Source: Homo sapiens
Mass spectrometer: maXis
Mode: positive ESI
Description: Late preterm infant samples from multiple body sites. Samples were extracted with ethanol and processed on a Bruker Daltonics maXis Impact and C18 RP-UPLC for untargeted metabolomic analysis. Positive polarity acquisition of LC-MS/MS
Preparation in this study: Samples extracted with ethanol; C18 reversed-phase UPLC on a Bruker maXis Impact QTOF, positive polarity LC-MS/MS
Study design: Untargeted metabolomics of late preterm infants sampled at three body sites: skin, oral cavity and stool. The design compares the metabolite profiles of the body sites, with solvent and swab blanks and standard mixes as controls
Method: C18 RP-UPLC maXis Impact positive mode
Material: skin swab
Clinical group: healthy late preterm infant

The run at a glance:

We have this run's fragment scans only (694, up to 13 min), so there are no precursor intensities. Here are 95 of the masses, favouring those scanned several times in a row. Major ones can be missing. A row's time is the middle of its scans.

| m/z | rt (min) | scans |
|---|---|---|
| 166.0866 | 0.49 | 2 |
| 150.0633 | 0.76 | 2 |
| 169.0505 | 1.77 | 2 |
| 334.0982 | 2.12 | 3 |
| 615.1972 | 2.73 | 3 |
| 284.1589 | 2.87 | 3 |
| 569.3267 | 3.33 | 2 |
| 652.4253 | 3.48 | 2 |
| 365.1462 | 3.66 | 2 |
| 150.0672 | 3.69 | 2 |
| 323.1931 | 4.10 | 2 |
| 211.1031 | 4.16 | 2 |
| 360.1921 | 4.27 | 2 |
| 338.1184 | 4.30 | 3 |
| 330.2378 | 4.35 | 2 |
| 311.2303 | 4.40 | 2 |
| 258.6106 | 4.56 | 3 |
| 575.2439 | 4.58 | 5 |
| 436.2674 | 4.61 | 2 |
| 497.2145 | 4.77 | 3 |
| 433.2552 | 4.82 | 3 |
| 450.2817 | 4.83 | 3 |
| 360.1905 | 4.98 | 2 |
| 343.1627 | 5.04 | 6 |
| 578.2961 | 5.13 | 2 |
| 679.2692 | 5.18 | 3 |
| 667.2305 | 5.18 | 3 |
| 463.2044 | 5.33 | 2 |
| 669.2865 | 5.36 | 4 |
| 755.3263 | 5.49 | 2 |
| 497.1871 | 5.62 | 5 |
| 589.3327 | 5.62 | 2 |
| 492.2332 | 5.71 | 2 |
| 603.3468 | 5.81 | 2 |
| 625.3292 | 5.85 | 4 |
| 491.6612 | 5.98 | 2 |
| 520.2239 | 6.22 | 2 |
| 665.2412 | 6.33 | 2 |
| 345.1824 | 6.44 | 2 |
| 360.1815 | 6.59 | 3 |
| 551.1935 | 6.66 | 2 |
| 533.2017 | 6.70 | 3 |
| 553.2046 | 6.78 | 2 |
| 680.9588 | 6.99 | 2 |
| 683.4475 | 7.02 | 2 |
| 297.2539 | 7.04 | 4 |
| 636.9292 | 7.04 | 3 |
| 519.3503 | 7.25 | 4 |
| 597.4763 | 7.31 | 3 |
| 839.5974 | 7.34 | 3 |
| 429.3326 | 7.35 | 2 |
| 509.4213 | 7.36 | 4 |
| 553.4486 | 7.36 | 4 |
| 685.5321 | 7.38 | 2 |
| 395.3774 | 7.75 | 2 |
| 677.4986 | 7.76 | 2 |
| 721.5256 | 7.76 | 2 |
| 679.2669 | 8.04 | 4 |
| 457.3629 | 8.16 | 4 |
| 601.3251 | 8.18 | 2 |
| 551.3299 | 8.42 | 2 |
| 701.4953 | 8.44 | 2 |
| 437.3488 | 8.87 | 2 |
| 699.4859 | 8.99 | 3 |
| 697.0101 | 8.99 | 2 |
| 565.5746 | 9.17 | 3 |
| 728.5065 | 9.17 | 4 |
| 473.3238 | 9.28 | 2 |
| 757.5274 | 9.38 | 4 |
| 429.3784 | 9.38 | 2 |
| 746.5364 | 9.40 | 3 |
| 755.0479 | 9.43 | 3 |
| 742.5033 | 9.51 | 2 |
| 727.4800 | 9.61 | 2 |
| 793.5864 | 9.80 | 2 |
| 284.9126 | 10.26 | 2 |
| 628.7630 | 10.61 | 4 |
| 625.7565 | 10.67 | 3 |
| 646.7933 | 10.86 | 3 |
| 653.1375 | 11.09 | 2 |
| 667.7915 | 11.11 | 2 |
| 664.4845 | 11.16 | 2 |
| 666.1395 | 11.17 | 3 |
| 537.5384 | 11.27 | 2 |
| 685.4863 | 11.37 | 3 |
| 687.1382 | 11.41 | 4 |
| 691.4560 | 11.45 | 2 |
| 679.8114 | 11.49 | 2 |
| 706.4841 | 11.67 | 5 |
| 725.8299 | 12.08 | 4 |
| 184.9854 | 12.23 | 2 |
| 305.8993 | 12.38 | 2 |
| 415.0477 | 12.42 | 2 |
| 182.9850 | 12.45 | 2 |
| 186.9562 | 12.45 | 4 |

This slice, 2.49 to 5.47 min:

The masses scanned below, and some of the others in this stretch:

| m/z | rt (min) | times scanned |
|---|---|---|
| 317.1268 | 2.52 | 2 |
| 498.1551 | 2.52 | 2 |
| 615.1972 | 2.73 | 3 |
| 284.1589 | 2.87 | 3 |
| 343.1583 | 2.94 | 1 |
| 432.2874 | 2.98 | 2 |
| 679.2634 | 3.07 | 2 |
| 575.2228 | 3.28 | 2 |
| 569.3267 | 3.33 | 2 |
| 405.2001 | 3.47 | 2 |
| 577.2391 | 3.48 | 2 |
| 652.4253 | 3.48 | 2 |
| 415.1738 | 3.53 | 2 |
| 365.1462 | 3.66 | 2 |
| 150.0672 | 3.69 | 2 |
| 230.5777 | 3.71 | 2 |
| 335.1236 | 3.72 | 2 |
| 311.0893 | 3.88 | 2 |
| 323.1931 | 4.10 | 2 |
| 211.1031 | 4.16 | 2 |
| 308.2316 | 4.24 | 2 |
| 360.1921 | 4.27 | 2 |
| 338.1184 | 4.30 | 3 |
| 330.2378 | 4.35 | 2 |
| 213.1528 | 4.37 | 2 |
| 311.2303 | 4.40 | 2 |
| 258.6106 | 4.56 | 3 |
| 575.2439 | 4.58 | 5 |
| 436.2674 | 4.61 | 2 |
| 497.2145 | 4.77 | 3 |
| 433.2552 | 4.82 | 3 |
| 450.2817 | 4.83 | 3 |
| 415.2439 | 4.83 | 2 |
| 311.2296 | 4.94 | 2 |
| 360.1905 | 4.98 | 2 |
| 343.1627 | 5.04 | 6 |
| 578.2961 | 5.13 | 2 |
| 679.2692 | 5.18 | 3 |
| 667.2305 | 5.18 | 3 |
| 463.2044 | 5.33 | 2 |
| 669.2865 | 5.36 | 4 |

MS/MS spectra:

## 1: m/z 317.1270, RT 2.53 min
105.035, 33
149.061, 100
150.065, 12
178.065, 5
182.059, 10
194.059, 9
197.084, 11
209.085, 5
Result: [M+H]+ of C18H18O5; best candidate, uncertain: Diethylene glycol dibenzoate, O=C(OCCOCCOC(=O)c1ccccc1)c1ccccc1. What was isolated is the M+2 isotope of that ion.

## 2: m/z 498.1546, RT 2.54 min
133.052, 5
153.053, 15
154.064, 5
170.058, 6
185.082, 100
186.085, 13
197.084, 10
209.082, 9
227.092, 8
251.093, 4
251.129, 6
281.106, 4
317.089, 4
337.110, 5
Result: Ion formula probably C19H29N3NaO9S+. This ion alone may not settle the call.

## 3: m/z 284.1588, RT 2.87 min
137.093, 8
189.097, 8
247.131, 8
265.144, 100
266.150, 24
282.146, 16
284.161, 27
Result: Candidate ion formulas, none certain: C13H22N3O4+ 0.70. Top candidate: [M+H]+ of C13H21N3O4. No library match.

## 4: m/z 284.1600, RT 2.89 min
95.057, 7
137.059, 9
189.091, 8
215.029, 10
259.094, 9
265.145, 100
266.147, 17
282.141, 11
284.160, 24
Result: Candidate ion formulas, none certain: C13H22N3O4+ 0.76. Top candidate: [M+H]+ of C13H21N3O4. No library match.

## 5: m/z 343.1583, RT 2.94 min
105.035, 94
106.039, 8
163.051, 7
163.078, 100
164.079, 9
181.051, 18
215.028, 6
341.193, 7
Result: Composition C20H23O5+; not identified further. A better scan would help confirm this.

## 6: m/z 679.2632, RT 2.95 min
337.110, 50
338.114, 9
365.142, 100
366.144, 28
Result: Candidate ion formulas, none certain: C33H43O15+ 0.29. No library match.

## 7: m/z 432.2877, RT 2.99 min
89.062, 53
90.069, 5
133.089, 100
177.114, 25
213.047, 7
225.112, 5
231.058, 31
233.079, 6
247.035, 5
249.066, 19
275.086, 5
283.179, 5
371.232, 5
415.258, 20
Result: Mass differences fit NH3 to 415.258. Ion formula probably C24H38N3O4+. A better scan would help confirm this.

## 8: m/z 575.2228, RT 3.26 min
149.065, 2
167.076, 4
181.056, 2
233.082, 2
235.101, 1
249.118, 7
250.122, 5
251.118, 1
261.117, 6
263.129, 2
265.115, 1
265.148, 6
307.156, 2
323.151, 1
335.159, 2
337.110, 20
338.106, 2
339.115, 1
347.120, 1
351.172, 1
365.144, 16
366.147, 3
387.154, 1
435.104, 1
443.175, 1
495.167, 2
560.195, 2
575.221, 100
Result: Ion formula probably C31H36NaO9+. A better scan would help confirm this.

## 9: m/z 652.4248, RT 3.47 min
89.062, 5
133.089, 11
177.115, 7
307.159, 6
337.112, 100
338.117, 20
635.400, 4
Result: Candidate ion formulas, none certain: C39H58NO7+ 0.21. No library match.

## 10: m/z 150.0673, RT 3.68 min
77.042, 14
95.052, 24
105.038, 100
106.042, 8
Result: C7H8N3O+; most likely C7H7N3O as [M+H]+. No structure assigned. Much of the strong signal is not assigned to this ion.

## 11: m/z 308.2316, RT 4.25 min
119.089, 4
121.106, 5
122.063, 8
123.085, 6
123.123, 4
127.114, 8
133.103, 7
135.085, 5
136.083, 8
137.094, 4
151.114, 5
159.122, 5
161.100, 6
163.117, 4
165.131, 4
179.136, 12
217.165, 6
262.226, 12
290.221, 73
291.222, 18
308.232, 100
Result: Mass differences fit H2O to 290.221, CH2O2 to 262.226. Fragments with one fitting formula: 151.114 C10H15O+. Candidate ion formulas, none certain: C17H30N3O2+ 0.44. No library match.

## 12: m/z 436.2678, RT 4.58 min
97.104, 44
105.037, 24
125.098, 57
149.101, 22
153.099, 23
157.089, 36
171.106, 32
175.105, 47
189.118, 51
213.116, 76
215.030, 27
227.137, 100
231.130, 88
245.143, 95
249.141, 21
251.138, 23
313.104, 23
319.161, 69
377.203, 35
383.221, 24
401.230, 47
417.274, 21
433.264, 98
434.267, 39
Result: Mass differences fit H2O + NH3 to 401.230. Ion formula probably C21H40NO6S+. What was isolated is the M+2 isotope of that ion.

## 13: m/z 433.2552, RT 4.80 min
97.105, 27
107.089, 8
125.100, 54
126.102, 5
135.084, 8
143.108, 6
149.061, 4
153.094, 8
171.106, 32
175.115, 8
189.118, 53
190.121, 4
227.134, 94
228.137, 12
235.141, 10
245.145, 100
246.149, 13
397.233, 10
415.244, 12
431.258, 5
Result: Mass differences fit H2O to 415.244, 2 H2O to 397.233. No formula scored well. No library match.

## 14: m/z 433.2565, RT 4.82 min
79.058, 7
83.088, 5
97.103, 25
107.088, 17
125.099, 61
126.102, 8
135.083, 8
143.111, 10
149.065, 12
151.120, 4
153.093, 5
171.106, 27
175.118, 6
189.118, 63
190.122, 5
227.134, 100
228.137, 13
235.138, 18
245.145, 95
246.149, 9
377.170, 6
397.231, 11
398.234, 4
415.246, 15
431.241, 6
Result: Mass differences fit H2O to 415.246. Fragments with one fitting formula: 107.088 C8H11+. No formula scored well. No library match.

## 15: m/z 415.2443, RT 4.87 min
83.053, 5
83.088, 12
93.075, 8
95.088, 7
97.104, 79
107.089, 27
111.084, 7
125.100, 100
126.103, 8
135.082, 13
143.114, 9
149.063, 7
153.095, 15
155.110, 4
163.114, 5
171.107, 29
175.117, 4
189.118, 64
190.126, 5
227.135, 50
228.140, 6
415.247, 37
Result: Ion formula probably C23H36NaO5+. This ion alone may not settle the call. Much of the strong signal is not assigned to this ion.

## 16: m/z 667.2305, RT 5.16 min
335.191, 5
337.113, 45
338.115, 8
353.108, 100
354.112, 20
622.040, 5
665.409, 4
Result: Candidate ion formulas, none certain: C25H39N4O17+ 0.09. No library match.

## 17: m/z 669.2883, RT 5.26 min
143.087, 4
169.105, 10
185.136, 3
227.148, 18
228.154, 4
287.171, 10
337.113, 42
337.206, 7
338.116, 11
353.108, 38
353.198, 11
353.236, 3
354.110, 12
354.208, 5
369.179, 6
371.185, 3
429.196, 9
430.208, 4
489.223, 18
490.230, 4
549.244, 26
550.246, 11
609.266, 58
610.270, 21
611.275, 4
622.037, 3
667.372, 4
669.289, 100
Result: Mass differences fit C2H4O2 to 609.266, C6H12O6 to 489.223. No formula scored well. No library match.

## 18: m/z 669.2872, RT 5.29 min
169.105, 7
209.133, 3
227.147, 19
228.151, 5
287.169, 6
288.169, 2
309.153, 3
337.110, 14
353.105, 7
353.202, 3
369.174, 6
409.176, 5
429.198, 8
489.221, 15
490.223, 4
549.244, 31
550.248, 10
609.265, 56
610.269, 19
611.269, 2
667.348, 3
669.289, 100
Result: Mass differences fit C2H4O2 to 609.265, C6H12O6 to 489.221. No formula scored well. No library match.

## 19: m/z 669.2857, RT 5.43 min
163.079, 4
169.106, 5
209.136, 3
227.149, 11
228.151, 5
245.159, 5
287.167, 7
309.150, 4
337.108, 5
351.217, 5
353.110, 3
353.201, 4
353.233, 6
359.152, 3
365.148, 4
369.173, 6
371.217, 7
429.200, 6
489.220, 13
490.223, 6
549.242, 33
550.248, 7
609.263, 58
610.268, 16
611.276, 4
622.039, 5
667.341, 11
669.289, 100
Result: Mass differences fit C2H4O2 to 609.263, C6H12O6 to 489.220. No formula scored well. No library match.

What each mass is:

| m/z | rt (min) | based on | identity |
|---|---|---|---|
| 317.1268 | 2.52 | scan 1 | perhaps an isotope peak of C18H19O5+ |
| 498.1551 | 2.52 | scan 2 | tentatively C19H29N3NaO9S+ |
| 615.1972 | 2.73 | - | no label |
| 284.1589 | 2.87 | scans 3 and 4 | no label |
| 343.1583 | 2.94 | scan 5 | probably C20H23O5+ |
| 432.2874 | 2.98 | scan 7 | tentatively C24H38N3O4+ |
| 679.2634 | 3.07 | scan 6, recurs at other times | no label (perhaps background, or a peak's tail) |
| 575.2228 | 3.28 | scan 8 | tentatively C31H36NaO9+ |
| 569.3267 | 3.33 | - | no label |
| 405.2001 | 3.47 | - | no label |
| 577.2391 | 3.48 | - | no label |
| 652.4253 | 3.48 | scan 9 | no label |
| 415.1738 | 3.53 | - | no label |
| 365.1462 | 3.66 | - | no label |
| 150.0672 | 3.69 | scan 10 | probably C7H7N3O [M+H]+ (the spectrum may be mixed) |
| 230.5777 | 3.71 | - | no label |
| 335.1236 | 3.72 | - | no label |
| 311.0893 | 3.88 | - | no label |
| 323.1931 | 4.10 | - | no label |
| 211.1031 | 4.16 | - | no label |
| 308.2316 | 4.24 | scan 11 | no label |
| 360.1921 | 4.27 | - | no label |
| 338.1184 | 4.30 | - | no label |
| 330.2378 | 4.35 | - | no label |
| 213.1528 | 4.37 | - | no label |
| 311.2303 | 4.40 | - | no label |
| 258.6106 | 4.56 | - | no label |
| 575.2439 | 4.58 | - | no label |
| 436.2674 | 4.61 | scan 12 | perhaps an isotope peak of C21H40NO6S+ |
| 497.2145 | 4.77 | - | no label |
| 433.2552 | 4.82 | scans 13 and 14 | no label |
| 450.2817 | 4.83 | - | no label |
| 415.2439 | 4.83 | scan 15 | tentatively C23H36NaO5+ (the spectrum may be mixed) |
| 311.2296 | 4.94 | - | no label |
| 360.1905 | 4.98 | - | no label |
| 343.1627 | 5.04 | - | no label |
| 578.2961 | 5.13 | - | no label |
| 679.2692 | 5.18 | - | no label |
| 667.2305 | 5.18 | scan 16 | no label |
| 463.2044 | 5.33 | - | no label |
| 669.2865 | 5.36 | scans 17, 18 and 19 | no label |